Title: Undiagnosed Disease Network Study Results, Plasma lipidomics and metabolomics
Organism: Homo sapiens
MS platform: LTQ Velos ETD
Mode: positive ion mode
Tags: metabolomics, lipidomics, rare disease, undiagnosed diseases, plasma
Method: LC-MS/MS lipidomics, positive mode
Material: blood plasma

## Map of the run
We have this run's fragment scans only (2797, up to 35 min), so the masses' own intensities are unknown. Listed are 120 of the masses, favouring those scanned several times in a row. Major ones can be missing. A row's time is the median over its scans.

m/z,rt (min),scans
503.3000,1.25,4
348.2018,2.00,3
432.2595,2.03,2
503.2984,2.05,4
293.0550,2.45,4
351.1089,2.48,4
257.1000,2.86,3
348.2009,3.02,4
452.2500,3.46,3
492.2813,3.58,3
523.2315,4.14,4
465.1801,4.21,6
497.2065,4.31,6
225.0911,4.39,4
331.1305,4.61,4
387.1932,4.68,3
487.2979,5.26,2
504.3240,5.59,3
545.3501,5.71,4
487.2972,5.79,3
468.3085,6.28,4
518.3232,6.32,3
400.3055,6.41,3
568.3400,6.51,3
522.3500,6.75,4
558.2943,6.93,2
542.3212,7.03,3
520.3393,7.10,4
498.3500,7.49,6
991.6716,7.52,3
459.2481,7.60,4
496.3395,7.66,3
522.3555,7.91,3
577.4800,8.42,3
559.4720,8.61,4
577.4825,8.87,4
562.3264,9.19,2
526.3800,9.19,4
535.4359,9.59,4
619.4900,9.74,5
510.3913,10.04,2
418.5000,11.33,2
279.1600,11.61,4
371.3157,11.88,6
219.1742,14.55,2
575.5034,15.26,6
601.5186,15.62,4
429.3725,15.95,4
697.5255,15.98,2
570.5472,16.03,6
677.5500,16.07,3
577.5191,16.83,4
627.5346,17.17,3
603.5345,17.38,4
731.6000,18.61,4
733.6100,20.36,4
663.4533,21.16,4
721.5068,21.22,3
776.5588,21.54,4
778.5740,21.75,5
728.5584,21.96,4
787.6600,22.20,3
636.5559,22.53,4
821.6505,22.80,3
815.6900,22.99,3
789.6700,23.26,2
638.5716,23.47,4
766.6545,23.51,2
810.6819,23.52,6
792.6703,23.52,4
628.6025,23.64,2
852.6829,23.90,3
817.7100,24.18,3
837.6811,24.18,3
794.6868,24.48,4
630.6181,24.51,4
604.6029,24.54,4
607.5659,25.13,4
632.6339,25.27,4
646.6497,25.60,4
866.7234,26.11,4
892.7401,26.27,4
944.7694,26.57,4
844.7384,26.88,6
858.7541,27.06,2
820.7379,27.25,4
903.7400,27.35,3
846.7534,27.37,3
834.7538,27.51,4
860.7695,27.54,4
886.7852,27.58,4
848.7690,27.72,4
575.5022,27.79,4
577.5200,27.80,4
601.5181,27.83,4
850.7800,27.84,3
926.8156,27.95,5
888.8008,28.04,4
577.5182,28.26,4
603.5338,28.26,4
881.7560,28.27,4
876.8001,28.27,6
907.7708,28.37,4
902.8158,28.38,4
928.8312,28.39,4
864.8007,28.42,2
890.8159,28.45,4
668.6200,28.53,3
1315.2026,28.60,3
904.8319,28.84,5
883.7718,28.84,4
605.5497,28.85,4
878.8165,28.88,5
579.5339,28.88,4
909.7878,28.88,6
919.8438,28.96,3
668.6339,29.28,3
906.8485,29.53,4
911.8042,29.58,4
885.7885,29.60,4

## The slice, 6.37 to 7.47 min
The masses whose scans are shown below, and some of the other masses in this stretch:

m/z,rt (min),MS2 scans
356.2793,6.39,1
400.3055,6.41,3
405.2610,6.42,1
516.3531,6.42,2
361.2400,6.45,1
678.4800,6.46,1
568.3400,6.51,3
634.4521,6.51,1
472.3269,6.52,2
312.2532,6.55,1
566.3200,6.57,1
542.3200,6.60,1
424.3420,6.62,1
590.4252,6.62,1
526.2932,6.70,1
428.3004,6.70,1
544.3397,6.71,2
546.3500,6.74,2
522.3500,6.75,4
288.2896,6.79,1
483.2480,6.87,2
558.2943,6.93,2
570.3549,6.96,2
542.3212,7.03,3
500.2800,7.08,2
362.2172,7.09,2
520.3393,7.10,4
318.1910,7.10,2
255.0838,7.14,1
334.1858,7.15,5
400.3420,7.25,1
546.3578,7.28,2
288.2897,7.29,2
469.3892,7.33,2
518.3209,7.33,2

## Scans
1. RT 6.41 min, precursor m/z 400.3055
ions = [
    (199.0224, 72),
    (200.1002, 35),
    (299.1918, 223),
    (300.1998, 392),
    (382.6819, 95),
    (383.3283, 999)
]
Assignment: Best ion formula, uncertain: C22H42NO5+. This scan alone may not settle the call. Some main peaks are unassigned, so the spectrum may be mixed.

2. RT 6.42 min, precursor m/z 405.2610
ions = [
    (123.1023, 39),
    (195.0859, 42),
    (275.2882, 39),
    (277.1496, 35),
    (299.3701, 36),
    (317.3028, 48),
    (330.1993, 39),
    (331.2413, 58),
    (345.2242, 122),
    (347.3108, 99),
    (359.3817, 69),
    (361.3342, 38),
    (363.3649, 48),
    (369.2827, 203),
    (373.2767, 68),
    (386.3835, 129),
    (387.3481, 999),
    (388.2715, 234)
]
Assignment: Best ion formula, uncertain: C22H38NaO5+. Another ion of the same compound would help confirm this. Some main peaks are unassigned, so the spectrum may be mixed.

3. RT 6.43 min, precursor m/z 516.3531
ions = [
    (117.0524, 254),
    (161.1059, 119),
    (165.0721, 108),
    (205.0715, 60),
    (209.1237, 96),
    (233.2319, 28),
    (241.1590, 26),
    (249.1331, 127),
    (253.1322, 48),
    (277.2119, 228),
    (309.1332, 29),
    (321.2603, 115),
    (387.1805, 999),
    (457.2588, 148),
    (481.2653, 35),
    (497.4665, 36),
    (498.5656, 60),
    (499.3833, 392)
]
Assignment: Ion formula C27H50NO8+; adduct and structure open. This scan alone may not settle the call. Some main peaks are unassigned, so the spectrum may be mixed.

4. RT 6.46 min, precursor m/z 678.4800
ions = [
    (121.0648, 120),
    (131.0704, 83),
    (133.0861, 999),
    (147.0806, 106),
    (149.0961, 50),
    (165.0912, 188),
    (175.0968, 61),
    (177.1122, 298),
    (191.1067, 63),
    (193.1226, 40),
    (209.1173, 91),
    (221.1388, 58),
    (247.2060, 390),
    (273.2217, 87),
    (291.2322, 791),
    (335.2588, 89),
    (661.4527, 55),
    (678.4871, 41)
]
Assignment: [M+NH4]+ of C35H64O11; a weak lead is CCCCCCCCCc1ccc(OCCOCCOCCOCCOCCOCCOCCOCCOCCOCCO)cc1 or something close to it. Confidence 0.53. Class: Phenol ethers.
Ranked candidates for C35H64O11 [M+NH4]+: CCCCCCCCCc1ccc(OCCOCCOCCOCCOCCOCCOCCOCCOCCOCCO)cc1: 0.34 | CC(C)CC(C)CC(C)c1ccc(OCCOCCOCCOCCOCCOCCOCCOCCOCCOCCO)cc1: 0.06 | CCC(C)CCC(CC)c1ccc(OCCOCCOCCOCCOCCOCCOCCOCCOCCOCCO)cc1: 0.06 | CCCCCCC(C)(C)c1ccc(OCCOCCOCCOCCOCCOCCOCCOCCOCCOCCO)cc1: 0.04 | CC(C)CCCCCCc1ccc(OCCOCCOCCOCCOCCOCCOCCOCCOCCOCCO)cc1: 0.03 | other: 0.47
Fragment ions: 121.0648 = C8H9O+ | 131.0704 = C6H11O3+ | 133.0861 = C6H13O3+ | 147.0806 = C10H11O+ | 149.0961 = C10H13O+ | 165.0912 = C10H13O2+ | 175.0968 = C8H15O4+ | 177.1122 = C8H17O4+ | 191.1067 = C12H15O2+ | 193.1226 = C12H17O2+ | 209.1173 = C12H17O3+ | 221.1388 = C10H21O5+ | 247.2060 = C17H27O+ | 273.2217 = C19H29O+ | 291.2322 = C19H31O2+ | 335.2588 = C21H35O3+ | 661.4527 = C35H65O11+ | 678.4871 = precursor

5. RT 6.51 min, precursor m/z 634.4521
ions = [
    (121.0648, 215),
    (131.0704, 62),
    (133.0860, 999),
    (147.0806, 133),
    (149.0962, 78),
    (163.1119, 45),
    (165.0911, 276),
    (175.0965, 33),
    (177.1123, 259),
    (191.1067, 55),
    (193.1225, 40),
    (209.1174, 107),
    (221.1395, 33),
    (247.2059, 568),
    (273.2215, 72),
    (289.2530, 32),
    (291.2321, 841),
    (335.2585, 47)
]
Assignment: [M+NH4]+ of C33H60O10; best candidate, uncertain: Nonoxynol-9, CCCCCCCCCc1ccc(OCCOCCOCCOCCOCCOCCOCCOCCOCCO)cc1. Confidence 0.52. Class: Phenol ethers.
Ranked candidates for C33H60O10 [M+NH4]+: Nonoxynol-9, CCCCCCCCCc1ccc(OCCOCCOCCOCCOCCOCCOCCOCCOCCO)cc1: 0.52 | CCC(C)CCC(CC)c1ccc(OCCOCCOCCOCCOCCOCCOCCOCCOCCO)cc1: 0.07 | CCC(C)CC(C)(CC)c1ccc(OCCOCCOCCOCCOCCOCCOCCOCCOCCO)cc1: 0.06 | CCCCCCC(C)(C)c1ccc(OCCOCCOCCOCCOCCOCCOCCOCCOCCO)cc1: 0.05 | other: 0.30
Fragment ions: 121.0648 = C8H9O+ | 131.0704 = C6H11O3+ | 133.0860 = C6H13O3+ | 147.0806 = C10H11O+ | 149.0962 = C10H13O+ | 163.1119 = C11H15O+ | 165.0911 = C10H13O2+ | 177.1123 = C8H17O4+ | 191.1067 = C12H15O2+ | 193.1225 = C12H17O2+ | 209.1174 = C12H17O3+ | 247.2059 = C17H27O+ | 273.2215 = C19H29O+ | 291.2321 = C19H31O2+ | 335.2585 = C21H35O3+

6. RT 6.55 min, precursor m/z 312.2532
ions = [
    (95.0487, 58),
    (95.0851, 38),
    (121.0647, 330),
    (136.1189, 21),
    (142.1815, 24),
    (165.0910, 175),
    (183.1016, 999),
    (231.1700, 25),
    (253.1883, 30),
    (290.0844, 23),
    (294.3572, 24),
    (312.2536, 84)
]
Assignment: Likely NP-40, CC(C)(C)CC(C)(C)c1ccc(OCCOCCO)cc1 (C18H30O3, [M+NH4]+). Confidence 0.76.
Ranked candidates for C18H30O3 [M+NH4]+: NP-40, CC(C)(C)CC(C)(C)c1ccc(OCCOCCO)cc1: 0.76 | other: 0.24
Fragment ions: 95.0487 = C6H7O+ | 121.0647 = C8H9O+ | 165.0910 = C10H13O2+ | 183.1016 = C10H15O3+ (piece *c1ccc(OCCOCCO)cc1) | 312.2536 = precursor

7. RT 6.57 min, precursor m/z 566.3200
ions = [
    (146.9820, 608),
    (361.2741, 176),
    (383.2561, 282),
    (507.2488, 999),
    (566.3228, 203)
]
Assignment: Likely the lipid LPC 20:4 (C28H50NO7P, [M+Na]+). Confidence 0.89.
Fragment ions: 146.9820 = C2H5NaO4P+ | 361.2741 = C23H37O3+ | 507.2488 = C25H41NaO7P+ | 566.3228 = precursor

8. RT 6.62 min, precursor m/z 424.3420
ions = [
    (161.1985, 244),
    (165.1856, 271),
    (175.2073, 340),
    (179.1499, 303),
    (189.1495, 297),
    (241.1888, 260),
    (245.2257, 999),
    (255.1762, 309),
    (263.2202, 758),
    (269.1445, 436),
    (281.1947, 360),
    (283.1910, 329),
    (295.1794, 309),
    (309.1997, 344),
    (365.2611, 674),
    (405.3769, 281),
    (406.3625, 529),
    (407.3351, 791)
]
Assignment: Best ion formula, uncertain: C25H46NO4+. Some main peaks are unassigned, so the spectrum may be mixed.

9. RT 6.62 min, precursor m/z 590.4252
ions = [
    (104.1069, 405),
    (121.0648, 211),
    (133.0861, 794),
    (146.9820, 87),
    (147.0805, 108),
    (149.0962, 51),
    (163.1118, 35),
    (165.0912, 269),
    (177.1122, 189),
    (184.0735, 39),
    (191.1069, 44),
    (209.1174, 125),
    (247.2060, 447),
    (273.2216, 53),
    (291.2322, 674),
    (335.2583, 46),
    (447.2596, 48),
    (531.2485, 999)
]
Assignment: Ion formula C31H60NO9+; adduct and structure open. Confidence 0.98. Class: Phenol ethers.
Fragment ions: 121.0648 = C8H9O+ | 147.0805 = C10H11O+ | 149.0962 = C10H13O+ | 165.0912 = C10H13O2+ | 191.1069 = C12H15O2+ | 209.1174 = C12H17O3+ | 247.2060 = C17H27O+ | 273.2216 = C19H29O+ | 291.2322 = C19H31O2+ | 447.2596 = C22H39O9+

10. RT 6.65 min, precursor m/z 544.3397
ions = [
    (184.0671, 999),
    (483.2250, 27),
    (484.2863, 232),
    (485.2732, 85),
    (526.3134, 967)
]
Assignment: Ion formula C28H51NO7P+; adduct and structure open. This scan alone may not settle the call. Some main peaks are unassigned, so the spectrum may be mixed.

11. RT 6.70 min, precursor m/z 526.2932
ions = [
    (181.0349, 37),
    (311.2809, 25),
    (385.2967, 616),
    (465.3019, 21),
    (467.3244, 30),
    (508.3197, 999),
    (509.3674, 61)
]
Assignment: Best ion formula, uncertain: C30H36N7O2+. This scan alone may not settle the call. Some main peaks are unassigned, so the spectrum may be mixed.

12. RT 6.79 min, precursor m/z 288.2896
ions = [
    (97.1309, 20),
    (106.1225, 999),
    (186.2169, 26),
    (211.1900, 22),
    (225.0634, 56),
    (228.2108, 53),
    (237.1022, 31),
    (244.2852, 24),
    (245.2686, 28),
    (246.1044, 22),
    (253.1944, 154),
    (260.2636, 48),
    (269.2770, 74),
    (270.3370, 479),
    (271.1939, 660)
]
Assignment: Best ion formula, uncertain: C17H38NO2+. Some main peaks are unassigned, so the spectrum may be mixed.

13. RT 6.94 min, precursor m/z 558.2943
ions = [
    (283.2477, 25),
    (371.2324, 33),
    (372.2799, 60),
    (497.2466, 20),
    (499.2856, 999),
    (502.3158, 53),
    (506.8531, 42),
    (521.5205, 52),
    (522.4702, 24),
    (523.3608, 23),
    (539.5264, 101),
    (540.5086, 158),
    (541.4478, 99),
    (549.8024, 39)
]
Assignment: Best ion formula, uncertain: C26H50KNO7P+. Another ion of the same compound would help confirm this.

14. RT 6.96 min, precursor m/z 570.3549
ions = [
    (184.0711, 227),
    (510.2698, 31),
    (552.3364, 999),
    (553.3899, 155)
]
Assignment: Ion formula C30H53NO7P+; adduct and structure open. This scan alone may not settle the call.

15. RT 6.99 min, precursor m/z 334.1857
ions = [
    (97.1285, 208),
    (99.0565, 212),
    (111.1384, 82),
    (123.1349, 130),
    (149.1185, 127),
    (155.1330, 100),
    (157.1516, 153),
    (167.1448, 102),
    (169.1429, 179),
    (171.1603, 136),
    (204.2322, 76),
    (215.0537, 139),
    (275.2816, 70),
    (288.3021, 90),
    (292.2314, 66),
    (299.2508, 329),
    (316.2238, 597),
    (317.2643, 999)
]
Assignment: Ion formula C15H28NO7+; adduct and structure open. This scan alone may not settle the call. Some main peaks are unassigned, so the spectrum may be mixed.

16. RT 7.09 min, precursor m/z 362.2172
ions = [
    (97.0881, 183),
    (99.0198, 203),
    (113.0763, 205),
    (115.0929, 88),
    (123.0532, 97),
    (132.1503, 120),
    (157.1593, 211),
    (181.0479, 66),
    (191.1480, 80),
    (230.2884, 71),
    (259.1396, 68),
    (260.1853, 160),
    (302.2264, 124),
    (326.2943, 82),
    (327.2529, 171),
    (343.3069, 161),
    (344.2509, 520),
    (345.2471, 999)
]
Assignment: Ion formula C17H32NO7+; adduct and structure open. This scan alone may not settle the call. Some main peaks are unassigned, so the spectrum may be mixed.

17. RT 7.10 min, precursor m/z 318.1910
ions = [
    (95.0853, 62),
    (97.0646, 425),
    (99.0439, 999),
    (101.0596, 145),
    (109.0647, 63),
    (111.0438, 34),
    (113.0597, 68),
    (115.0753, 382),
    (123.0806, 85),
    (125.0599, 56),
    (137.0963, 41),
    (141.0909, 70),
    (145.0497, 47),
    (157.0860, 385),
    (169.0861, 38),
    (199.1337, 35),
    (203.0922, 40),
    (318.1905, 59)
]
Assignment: Ion C15H28NO6+, likely [M+NH4]+ of C15H24O6; structure open. Confidence 0.87.
Ranked candidates for C15H24O6 [M+NH4]+: CC=COC1C(C2COC(C)(C)O2)OC2OC(C)(C)OC21: 0.11 | other: 0.89
Fragment ions: 95.0853 = C7H11+ | 97.0646 = C6H9O+ | 99.0439 = C5H7O2+ | 101.0596 = C5H9O2+ | 109.0647 = C7H9O+ | 113.0597 = C6H9O2+ | 115.0753 = C6H11O2+ | 123.0806 = C8H11O+ | 125.0599 = C7H9O2+ | 137.0963 = C9H13O+ | 141.0909 = C8H13O2+ | 145.0497 = C6H9O4+ | 157.0860 = C8H13O3+ | 203.0922 = C9H15O5+ | 318.1905 = precursor

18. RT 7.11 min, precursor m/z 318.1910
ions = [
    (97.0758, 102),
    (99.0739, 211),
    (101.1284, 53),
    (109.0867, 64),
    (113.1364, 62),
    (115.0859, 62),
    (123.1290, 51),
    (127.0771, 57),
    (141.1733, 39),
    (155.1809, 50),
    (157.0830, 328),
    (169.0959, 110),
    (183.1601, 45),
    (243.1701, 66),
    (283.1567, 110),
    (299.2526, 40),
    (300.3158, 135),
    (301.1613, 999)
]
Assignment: Best ion formula, uncertain: C15H28NO6+. This scan alone may not settle the call.

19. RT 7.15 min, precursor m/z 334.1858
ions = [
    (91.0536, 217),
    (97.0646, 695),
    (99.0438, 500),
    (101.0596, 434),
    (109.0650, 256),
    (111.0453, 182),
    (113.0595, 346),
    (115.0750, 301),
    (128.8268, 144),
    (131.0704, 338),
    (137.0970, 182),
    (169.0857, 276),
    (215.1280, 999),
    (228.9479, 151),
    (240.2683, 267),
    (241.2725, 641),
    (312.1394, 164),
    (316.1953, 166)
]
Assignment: Ion C15H28NO7+, likely [M+NH4]+ of C15H24O7; structure open. This scan alone may not settle the call. Confidence 0.75.
Fragment ions: 91.0536 = C7H7+ | 97.0646 = C6H9O+ | 99.0438 = C5H7O2+ | 101.0596 = C5H9O2+ | 109.0650 = C7H9O+ | 113.0595 = C6H9O2+ | 115.0750 = C6H11O2+ | 131.0704 = C6H11O3+ | 137.0970 = C9H13O+ | 169.0857 = C9H13O3+ | 215.1280 = C11H19O4+

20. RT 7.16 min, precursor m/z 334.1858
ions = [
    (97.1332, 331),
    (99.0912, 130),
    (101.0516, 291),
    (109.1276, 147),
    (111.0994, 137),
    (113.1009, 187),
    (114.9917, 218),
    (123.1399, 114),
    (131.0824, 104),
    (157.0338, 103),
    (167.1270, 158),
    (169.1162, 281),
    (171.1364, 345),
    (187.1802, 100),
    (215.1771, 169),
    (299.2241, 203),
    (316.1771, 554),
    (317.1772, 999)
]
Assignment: Best ion formula, uncertain: C15H28NO7+. This scan alone may not settle the call. Some main peaks are unassigned, so the spectrum may be mixed.

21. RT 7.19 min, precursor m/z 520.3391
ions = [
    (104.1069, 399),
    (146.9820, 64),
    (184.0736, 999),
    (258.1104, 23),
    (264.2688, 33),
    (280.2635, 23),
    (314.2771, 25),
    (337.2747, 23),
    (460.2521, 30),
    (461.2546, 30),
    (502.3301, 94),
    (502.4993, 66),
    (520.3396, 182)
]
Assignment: Ion C26H51NO7P+, likely [M+H]+ of C26H50NO7P; structure open. Confidence 0.95. Class: Glycerophospholipids.
Fragment ions: 104.1069 = C5H14NO+ | 184.0736 = C5H15NO4P+ | 502.3301 = C26H49NO6P+ | 520.3396 = precursor

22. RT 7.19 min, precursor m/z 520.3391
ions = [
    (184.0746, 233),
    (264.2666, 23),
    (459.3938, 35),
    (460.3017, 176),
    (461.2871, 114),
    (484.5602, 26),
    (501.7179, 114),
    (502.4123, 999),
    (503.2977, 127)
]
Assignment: Ion formula C26H51NO7P+; adduct and structure open. This scan alone may not settle the call. Some main peaks are unassigned, so the spectrum may be mixed.

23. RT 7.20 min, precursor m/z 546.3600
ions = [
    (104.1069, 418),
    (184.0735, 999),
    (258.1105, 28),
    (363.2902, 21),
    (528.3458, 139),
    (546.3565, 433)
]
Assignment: By mass alone: 104.1069 C5H14NO+. Commonly read as 104.1069 (choline), though other structures fit. Candidate ion formulas, none certain: C35H48NO4+, score 0.28. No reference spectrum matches.

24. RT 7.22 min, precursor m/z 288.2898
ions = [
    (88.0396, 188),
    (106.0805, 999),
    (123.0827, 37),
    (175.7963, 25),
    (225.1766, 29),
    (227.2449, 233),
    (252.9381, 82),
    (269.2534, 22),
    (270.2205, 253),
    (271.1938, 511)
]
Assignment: Best ion formula, uncertain: C17H38NO2+. Some main peaks are unassigned, so the spectrum may be mixed.

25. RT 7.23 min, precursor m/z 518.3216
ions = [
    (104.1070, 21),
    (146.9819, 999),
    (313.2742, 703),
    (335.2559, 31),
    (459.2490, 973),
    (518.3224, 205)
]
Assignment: Tentatively the lipid LPC 16:0 (C24H50NO7P, [M+Na]+). Confidence 0.64.
Fragment ions: 146.9819 = C2H5NaO4P+ | 313.2742 = C19H37O3+ | 459.2490 = C21H41NaO7P+ | 518.3224 = precursor

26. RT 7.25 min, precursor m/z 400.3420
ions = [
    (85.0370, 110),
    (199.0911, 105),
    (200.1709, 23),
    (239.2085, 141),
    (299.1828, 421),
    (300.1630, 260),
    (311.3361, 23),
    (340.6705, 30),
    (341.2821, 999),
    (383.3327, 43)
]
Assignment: Ion formula C23H46NO4+; adduct and structure open. This scan alone may not settle the call. Some main peaks are unassigned, so the spectrum may be mixed.

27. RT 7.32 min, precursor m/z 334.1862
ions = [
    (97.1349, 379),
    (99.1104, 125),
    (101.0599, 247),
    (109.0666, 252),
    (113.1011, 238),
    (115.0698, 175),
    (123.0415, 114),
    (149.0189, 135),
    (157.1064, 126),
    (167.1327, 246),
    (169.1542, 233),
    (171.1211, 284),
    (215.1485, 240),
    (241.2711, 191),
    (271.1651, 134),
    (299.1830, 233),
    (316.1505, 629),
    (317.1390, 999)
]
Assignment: Ion formula C15H28NO7+; adduct and structure open. This scan alone may not settle the call. Some main peaks are unassigned, so the spectrum may be mixed.

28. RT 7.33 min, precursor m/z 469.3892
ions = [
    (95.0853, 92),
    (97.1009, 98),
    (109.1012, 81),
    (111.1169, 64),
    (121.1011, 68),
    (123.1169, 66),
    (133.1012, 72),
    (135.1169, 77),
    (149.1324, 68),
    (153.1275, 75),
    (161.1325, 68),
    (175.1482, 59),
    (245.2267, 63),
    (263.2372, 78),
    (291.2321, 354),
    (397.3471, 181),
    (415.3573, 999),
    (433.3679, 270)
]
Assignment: Ion C28H53O5+, likely [M+H]+ of C28H52O5; structure open. Confidence 0.71.
Fragment ions: 95.0853 = C7H11+ | 97.1009 = C7H13+ | 109.1012 = C8H13+ | 111.1169 = C8H15+ | 121.1011 = C9H13+ | 123.1169 = C9H15+ | 133.1012 = C10H13+ | 135.1169 = C10H15+ | 149.1324 = C11H17+ | 153.1275 = C10H17O+ | 161.1325 = C12H17+ | 175.1482 = C13H19+ | 245.2267 = C18H29+ | 263.2372 = C18H31O+ | 397.3471 = C28H45O+ | 415.3573 = C28H47O2+ | 433.3679 = C28H49O3+

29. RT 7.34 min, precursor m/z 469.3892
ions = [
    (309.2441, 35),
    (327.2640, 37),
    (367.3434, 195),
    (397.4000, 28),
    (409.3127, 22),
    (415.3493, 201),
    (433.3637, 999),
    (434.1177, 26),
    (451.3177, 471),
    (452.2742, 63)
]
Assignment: Best ion formula, uncertain: C28H53O5+. This scan alone may not settle the call.

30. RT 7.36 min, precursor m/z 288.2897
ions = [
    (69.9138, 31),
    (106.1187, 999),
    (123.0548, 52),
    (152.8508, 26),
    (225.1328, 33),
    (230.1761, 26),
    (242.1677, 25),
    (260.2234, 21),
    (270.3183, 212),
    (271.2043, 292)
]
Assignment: Best ion formula, uncertain: C17H38NO2+. Some main peaks are unassigned, so the spectrum may be mixed.

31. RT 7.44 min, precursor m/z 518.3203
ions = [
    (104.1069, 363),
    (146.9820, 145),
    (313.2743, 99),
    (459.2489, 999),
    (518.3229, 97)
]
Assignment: Likely the lipid LPC 16:0 (C24H50NO7P, [M+Na]+). Confidence 0.73.
Fragment ions: 104.1069 = C5H14NO+ | 146.9820 = C2H5NaO4P+ | 313.2743 = C19H37O3+ | 459.2489 = C21H41NaO7P+ | 518.3229 = precursor

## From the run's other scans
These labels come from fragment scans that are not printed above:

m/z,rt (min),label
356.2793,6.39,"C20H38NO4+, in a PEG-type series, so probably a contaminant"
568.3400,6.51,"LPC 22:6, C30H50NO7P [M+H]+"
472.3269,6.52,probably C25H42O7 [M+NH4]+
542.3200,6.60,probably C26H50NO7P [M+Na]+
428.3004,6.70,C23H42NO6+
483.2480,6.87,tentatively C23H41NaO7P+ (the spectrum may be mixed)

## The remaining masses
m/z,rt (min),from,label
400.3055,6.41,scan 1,"tentatively C22H42NO5+ (the spectrum may be mixed), in a PEG-type series, so probably a contaminant"
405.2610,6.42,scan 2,tentatively C22H38NaO5+ (the spectrum may be mixed)
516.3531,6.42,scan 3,probably C27H50NO8+ (the spectrum may be mixed)
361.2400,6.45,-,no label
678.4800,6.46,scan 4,"tentatively CCCCCCCCCc1ccc(OCCOCCOCCOCCOCCOCCOCCOCCOCCOCCO)cc1 or an isomer, C35H64O11 [M+NH4]+, usually a lab contaminant"
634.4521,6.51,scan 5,"tentatively Nonoxynol-9, C33H60O10 [M+NH4]+, usually a lab contaminant"
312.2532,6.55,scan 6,"likely NP-40, C18H30O3 [M+NH4]+, usually a lab contaminant"
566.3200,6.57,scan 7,"likely LPC 20:4, C28H50NO7P [M+Na]+"
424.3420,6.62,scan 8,tentatively C25H46NO4+ (the spectrum may be mixed)
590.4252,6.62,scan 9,C31H60NO9+
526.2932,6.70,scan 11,tentatively C30H36N7O2+ (the spectrum may be mixed)
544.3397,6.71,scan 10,probably C28H51NO7P+ (the spectrum may be mixed)
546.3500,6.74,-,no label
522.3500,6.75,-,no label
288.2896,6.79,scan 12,tentatively C17H38NO2+ (the spectrum may be mixed)
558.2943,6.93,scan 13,tentatively C26H50KNO7P+
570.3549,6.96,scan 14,probably C30H53NO7P+
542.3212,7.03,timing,probably [M+Na]+ of the molecule that gives 520.3393 (C26H50NO7P)
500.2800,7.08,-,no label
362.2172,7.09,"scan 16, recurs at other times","probably C17H32NO7+ (the spectrum may be mixed) (perhaps background, or a peak's tail)"
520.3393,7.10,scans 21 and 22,probably C26H50NO7P [M+H]+
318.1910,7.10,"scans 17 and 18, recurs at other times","probably C15H24O6 [M+NH4]+ (perhaps background, or a peak's tail)"
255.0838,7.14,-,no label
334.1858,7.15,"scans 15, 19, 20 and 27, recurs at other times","probably C15H24O7 [M+NH4]+ (perhaps background, or a peak's tail)"
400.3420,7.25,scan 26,probably C23H46NO4+ (the spectrum may be mixed)
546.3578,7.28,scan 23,no label
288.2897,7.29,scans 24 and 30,tentatively C17H38NO2+ (the spectrum may be mixed)
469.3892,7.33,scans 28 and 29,probably C28H52O5 [M+H]+
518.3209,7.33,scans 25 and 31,"likely LPC 16:0, C24H50NO7P [M+Na]+"

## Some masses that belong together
- At 7.10 min, 2 masses probably come from one molecule, C26H50NO7P: 520.3393 [M+H]+ and 542.3212 [M+Na]+.